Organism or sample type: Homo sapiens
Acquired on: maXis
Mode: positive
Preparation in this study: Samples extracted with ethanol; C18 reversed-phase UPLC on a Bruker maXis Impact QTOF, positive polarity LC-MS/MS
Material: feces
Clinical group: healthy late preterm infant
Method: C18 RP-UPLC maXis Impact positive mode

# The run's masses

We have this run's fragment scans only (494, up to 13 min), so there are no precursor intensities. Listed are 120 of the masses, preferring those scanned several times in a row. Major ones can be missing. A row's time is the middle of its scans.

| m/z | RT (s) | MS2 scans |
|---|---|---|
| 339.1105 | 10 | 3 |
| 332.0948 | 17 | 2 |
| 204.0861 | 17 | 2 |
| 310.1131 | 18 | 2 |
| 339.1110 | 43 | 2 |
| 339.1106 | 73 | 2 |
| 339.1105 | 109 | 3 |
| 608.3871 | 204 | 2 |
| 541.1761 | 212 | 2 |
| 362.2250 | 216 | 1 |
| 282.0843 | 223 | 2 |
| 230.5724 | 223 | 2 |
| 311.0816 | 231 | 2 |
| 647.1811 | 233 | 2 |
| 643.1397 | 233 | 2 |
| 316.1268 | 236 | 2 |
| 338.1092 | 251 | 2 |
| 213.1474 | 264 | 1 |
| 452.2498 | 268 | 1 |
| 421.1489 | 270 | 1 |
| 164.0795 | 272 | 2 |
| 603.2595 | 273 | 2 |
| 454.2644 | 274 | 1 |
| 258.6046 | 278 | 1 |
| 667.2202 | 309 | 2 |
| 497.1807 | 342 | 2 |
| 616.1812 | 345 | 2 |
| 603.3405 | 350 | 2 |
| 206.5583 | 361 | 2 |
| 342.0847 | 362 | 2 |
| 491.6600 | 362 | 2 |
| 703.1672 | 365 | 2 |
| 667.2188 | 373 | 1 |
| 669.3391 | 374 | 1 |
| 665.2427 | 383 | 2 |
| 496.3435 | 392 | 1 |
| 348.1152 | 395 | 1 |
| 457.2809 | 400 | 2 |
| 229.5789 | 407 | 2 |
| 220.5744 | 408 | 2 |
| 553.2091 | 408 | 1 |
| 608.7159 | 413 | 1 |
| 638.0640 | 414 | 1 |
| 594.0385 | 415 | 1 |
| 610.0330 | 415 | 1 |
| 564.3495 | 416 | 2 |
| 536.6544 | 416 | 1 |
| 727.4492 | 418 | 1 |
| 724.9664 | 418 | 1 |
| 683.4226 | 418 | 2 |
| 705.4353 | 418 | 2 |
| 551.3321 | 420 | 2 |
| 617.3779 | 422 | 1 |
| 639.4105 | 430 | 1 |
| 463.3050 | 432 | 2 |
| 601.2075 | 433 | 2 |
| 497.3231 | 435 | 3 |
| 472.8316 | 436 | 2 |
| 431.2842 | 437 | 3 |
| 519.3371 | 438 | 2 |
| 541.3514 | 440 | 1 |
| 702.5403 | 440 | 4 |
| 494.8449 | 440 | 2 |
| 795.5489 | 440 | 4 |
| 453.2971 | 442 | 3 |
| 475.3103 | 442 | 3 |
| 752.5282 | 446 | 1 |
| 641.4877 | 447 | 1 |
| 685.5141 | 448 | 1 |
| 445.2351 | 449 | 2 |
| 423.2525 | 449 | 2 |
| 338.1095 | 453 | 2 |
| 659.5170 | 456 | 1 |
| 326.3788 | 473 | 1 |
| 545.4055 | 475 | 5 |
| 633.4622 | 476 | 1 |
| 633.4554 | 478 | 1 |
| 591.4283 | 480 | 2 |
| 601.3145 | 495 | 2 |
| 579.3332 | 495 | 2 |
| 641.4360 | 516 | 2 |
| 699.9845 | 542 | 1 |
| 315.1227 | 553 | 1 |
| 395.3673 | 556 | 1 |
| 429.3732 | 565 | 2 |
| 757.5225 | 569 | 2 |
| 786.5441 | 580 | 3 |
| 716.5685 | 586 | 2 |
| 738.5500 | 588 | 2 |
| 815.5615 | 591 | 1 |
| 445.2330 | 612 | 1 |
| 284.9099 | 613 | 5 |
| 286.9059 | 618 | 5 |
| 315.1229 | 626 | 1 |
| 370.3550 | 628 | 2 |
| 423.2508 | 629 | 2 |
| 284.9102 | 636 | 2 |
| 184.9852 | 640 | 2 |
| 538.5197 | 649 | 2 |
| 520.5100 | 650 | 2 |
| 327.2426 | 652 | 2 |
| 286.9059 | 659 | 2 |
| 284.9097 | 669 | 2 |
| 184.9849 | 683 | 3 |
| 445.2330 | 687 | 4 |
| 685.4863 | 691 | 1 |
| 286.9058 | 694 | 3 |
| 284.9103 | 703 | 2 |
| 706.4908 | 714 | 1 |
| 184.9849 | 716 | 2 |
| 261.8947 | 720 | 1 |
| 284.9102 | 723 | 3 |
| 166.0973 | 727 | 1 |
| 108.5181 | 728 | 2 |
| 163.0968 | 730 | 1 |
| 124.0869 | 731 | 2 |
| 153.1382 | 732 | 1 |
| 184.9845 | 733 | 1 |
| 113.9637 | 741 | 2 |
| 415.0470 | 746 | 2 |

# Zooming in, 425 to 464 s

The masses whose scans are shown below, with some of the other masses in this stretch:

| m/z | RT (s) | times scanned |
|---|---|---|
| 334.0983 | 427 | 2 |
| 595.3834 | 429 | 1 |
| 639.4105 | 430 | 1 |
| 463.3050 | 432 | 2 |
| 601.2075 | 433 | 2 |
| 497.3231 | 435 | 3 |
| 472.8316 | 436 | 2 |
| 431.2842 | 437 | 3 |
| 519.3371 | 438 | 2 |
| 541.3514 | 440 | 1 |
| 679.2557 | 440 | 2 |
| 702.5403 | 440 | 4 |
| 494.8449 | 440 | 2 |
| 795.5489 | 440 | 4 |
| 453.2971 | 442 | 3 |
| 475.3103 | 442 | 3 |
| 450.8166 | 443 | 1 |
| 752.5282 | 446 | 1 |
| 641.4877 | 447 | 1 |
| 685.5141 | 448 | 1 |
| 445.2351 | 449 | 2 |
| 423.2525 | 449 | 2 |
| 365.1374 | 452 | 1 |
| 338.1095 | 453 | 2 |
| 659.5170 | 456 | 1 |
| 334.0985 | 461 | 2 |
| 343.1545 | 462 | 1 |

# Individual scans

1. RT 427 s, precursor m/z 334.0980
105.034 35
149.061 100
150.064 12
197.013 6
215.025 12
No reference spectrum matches. Formula: undetermined.

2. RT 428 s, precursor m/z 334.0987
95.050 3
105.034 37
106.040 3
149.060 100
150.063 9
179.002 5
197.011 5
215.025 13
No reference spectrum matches. Formula: undetermined.

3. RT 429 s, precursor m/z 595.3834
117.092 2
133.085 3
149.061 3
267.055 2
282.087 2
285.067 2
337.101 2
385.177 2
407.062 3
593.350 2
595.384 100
Ion formula probably C31H56NaO9+. This scan alone may not settle the call.

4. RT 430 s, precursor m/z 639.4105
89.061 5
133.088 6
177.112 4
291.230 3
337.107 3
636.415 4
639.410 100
Ion formula probably C33H60NaO10+. This scan alone may not settle the call.

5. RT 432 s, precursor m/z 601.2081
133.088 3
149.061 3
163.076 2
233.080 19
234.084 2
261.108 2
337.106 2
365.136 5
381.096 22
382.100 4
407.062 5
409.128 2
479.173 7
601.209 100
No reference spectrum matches. Formula: undetermined.

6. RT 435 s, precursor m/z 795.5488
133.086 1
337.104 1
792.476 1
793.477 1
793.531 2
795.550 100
Ion formula probably C39H80NaO14+. Another ion of the same compound would help confirm this.

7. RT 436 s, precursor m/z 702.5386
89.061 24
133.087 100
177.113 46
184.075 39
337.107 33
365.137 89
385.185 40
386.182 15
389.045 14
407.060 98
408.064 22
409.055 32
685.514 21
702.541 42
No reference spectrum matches. Formula: undetermined. Losses from the precursor: NH3 to 685.514. Small ions: 89.061 C4H9O2+. Possible markers: 89.061 (polyethylene glycol unit).

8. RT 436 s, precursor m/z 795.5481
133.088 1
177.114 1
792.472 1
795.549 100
Ion formula probably C39H80NaO14+. Another ion of the same compound would help confirm this.

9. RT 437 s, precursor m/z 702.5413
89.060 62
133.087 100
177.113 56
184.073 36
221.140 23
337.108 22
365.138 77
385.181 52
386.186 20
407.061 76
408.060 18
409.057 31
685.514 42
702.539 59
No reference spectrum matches. Formula: undetermined. Losses from the precursor: NH3 to 685.514. Small ions: 89.060 C4H9O2+. Possible markers: 89.060 (polyethylene glycol unit).

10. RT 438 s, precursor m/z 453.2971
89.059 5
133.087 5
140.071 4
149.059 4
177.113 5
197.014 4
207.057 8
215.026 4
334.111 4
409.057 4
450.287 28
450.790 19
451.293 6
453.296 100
Composition C27H42NaO4+; not identified further. Another ion of the same compound would help confirm this.

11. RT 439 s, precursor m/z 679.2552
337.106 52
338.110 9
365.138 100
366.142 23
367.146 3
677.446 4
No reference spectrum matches. Ranked ion formulas (unconfirmed): C40H39O10+, score 0.14.

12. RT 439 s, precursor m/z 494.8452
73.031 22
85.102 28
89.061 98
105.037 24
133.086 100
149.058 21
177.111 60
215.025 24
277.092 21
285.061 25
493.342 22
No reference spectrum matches. Formula: undetermined. Small ions: 89.061 C4H9O2+, 85.102 C6H13+. Possible markers: 89.061 (polyethylene glycol unit).

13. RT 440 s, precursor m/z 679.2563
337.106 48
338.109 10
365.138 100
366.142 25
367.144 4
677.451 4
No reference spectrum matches. Ranked ion formulas (unconfirmed): C31H44NaO15+, score 0.09.

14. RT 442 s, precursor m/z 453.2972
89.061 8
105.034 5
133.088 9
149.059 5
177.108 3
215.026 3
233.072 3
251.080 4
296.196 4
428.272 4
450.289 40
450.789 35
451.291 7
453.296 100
Ion formula probably C27H42NaO4+. Another ion of the same compound would help confirm this.

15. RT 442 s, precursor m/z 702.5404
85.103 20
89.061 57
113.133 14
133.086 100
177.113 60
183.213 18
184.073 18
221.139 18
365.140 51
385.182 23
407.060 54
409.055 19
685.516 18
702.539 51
Ion formula probably C35H76NO12+.
Annotated peaks:
  702.539 precursor
  685.516 C35H73O12+ (NH3 lost)
  221.139 C10H21O5+
  177.113 C8H17O4+
  133.086 C6H13O3+
  113.133 C8H17+
  89.061 C4H9O2+
Chance of each structure for C35H72O12 [M+NH4]+:
  CCCCCCCCCCCCCOCCOCCOCCOCCOCCOCCOCCOCCOCCOCCOCCO (34%)
  CC(C)CCCCCCCCCCOCCOCCOCCOCCOCCOCCOCCOCCOCCOCCOCCO (4%)
  not listed (62%)

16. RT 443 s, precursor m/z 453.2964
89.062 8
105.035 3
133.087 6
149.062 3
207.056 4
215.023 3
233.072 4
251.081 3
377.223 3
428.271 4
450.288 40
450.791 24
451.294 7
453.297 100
Ion formula probably C27H42NaO4+. Another ion of the same compound would help confirm this.

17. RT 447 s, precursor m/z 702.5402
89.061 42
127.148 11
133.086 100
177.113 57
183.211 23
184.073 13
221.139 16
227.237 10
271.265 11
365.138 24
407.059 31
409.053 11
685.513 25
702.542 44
Ion formula probably C35H76NO12+.
Annotated peaks:
  702.542 precursor
  685.513 C35H73O12+ (NH3 lost)
  271.265 C17H35O2+
  227.237 C15H31O+
  221.139 C10H21O5+
  183.211 C13H27+
  177.113 C8H17O4+
  133.086 C6H13O3+
  127.148 C9H19+
  89.061 C4H9O2+
Chance of each structure for C35H72O12 [M+NH4]+:
  CCCCCCCCCCCCCOCCOCCOCCOCCOCCOCCOCCOCCOCCOCCOCCO (34%)
  CC(C)CCCCCCCCCCOCCOCCOCCOCCOCCOCCOCCOCCOCCOCCOCCO (4%)
  not listed (62%)

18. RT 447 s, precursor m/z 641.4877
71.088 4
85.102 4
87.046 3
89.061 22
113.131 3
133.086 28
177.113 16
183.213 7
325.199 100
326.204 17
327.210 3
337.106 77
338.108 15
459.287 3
C33H69O11+; most likely C33H68O11 as [M+H]+. No structure assigned. Likely class: Organooxygen compounds. This scan alone may not settle the call.
Annotated peaks:
  325.199 C18H29O5+
  177.113 C8H17O4+
  133.086 C6H13O3+
  89.061 C4H9O2+
  85.102 C6H13+
Chance of each structure for C33H68O11 [M+H]+:
  C13-Alcohol-10-ethoxylate, CCCCCCCCCCCCCOCCOCCOCCOCCOCCOCCOCCOCCOCCOCCO (27%)
  not listed (73%)

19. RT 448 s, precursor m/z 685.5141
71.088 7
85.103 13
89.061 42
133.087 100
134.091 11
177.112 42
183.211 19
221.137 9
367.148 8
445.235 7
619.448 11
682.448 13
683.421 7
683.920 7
C35H73O12+; most likely C35H72O12 as [M+H]+. No structure assigned. Likely class: Organooxygen compounds.
Annotated peaks:
  619.448 C33H63O10+
  221.137 C10H21O5+
  183.211 C13H27+
  177.112 C8H17O4+
  133.087 C6H13O3+
  89.061 C4H9O2+
  85.103 C6H13+
Chance of each structure for C35H72O12 [M+H]+:
  CCCCCCCCCCCCCOCCOCCOCCOCCOCCOCCOCCOCCOCCOCCOCCO (42%)
  CC(C)CCCCCCCCCCOCCOCCOCCOCCOCCOCCOCCOCCOCCOCCOCCO (5%)
  not listed (53%)

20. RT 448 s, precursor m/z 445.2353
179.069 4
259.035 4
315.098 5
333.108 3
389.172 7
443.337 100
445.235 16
Ion formula probably C20H39NaO7P+. This scan alone may not settle the call. Some main peaks are unassigned, so the spectrum may be mixed.

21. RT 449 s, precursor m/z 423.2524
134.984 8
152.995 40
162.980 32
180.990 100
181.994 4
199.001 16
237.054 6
[M+H]+ of C20H39O7P; best candidate, uncertain: dibutyl 2-dibutoxyphosphorylbutanedioate, CCCCOC(=O)CC(C(=O)OCCCC)P(=O)(OCCCC)OCCCC. This scan alone may not settle the call.
Annotated peaks:
  237.054 C8H14O6P+ (C12H26O lost)
  180.990 C4H6O6P+
  162.980 C4H4O5P+
  152.995 C3H6O5P+
  134.984 C3H4O4P+
Chance of each structure for C20H39O7P [M+H]+:
  dibutyl 2-dibutoxyphosphorylbutanedioate, CCCCOC(=O)CC(C(=O)OCCCC)P(=O)(OCCCC)OCCCC (58%)
  not listed (42%)

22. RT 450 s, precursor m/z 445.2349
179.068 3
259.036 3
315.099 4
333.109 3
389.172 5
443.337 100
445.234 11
Elutes with scan 21, and the two masses fit one molecule, C20H39O7P, as [M+H]+ there and [M+Na]+ here. So this ion is probably C20H39NaO7P+.

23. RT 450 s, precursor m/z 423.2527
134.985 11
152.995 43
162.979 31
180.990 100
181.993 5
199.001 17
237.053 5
[M+H]+ of C20H39O7P; best candidate, uncertain: dibutyl 2-dibutoxyphosphorylbutanedioate, CCCCOC(=O)CC(C(=O)OCCCC)P(=O)(OCCCC)OCCCC. This scan alone may not settle the call.
Annotated peaks:
  237.053 C8H14O6P+ (C12H26O lost)
  180.990 C4H6O6P+
  162.979 C4H4O5P+
  152.995 C3H6O5P+
  134.985 C3H4O4P+
Chance of each structure for C20H39O7P [M+H]+:
  dibutyl 2-dibutoxyphosphorylbutanedioate, CCCCOC(=O)CC(C(=O)OCCCC)P(=O)(OCCCC)OCCCC (58%)
  not listed (42%)

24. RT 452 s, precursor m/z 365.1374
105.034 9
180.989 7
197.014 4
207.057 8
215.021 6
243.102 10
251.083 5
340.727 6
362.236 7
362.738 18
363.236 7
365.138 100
Ion formula probably C20H22NaO5+. This scan alone may not settle the call.

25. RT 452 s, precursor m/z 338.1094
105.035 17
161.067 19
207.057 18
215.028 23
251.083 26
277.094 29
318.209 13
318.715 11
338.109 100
Ion formula probably C18H18NaO5+. The selected precursor is its M+1 isotope peak.

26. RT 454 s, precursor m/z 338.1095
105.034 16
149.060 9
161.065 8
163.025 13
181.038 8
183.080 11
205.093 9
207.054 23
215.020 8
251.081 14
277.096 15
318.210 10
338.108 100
Ion formula probably C18H18NaO5+. The selected precursor is its M+1 isotope peak.

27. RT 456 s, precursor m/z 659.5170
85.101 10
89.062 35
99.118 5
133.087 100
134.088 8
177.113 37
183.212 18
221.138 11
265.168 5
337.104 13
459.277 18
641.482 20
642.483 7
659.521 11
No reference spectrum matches. Formula: undetermined. Small ions: 99.118 C7H15+, 85.101 C6H13+.

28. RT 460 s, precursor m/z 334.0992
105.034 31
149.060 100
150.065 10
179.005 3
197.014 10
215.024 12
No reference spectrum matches. Formula: undetermined.

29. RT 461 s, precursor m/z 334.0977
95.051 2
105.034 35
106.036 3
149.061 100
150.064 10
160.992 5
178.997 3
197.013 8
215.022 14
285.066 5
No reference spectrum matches. Formula: undetermined.

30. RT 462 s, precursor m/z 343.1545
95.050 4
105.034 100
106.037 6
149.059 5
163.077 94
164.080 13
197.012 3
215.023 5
[M+H]+ of C20H22O5; best candidate, uncertain: Di(propylene glycol) dibenzoate, CC(COCC(C)OC(=O)c1ccccc1)OC(=O)c1ccccc1. Likely class: Benzene and substituted derivatives.
Annotated peaks:
  163.077 C10H11O2+ (C10H12O3 lost)
  149.059 C9H9O2+ (C11H14O3 lost)
  105.034 C7H5O+
Chance of each structure for C20H22O5 [M+H]+:
  Di(propylene glycol) dibenzoate, CC(COCC(C)OC(=O)c1ccccc1)OC(=O)c1ccccc1 (60%)
  2-(2-benzoyloxypropoxy)propyl benzoate, CC(COC(=O)c1ccccc1)OCC(C)OC(=O)c1ccccc1 (11%)
  3-(3-benzoyloxypropoxy)propyl benzoate, O=C(OCCCOCCCOC(=O)c1ccccc1)c1ccccc1 (10%)
  2-(1-benzoyloxypropan-2-yloxy)propyl benzoate, CC(COC(=O)c1ccccc1)OC(C)COC(=O)c1ccccc1 (9%)
  not listed (10%)

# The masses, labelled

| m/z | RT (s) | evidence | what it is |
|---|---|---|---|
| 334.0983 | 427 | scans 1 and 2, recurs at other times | unassigned (perhaps background, or a peak's tail) |
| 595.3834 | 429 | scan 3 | tentatively C31H56NaO9+ |
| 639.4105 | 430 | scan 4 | tentatively C33H60NaO10+ |
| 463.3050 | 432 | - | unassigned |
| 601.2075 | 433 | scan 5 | unassigned |
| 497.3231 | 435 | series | likely a PEG-type polymer or detergent, one of a series with steps of C2H4O |
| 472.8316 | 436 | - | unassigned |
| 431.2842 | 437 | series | likely a PEG-type polymer or detergent, one of a series with steps of C2H4O |
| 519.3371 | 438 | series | likely a PEG-type polymer or detergent, one of a series with steps of C2H4O |
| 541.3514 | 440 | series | likely a PEG-type polymer or detergent, one of a series with steps of C2H4O |
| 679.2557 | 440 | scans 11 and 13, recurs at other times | unassigned (perhaps background, or a peak's tail) |
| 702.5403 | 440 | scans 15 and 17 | tentatively C35H76NO12+ |
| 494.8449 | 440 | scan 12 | unassigned |
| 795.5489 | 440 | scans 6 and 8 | tentatively C39H80NaO14+ |
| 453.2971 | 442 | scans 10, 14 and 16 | probably C27H42NaO4+, in a PEG-type series, so probably a contaminant |
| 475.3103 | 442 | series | likely a PEG-type polymer or detergent, one of a series with steps of C2H4O |
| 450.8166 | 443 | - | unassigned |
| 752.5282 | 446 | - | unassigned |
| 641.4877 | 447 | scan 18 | probably C33H68O11 [M+H]+ |
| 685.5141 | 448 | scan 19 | probably C35H72O12 [M+H]+ |
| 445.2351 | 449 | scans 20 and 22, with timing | probably [M+Na]+ of the molecule that gives 423.2525 (tentatively dibutyl 2-dibutoxyphosphorylbutanedioate), usually a lab contaminant |
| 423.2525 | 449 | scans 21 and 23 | tentatively dibutyl 2-dibutoxyphosphorylbutanedioate, C20H39O7P [M+H]+, usually a lab contaminant |
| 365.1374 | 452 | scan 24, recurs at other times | tentatively C20H22NaO5+ (perhaps background, or a peak's tail) |
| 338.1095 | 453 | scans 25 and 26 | perhaps an isotope peak of C18H18NaO5+ |
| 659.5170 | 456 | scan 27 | unassigned |
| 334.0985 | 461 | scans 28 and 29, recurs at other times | unassigned (perhaps background, or a peak's tail) |
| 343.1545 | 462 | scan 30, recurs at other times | tentatively Di(propylene glycol) dibenzoate, C20H22O5 [M+H]+, usually a lab contaminant (perhaps background, or a peak's tail) |

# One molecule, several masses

- At 449 s, 2 masses probably come from one molecule, tentatively dibutyl 2-dibutoxyphosphorylbutanedioate (C20H39O7P), usually a lab contaminant: 423.2525 [M+H]+ and 445.2351 [M+Na]+.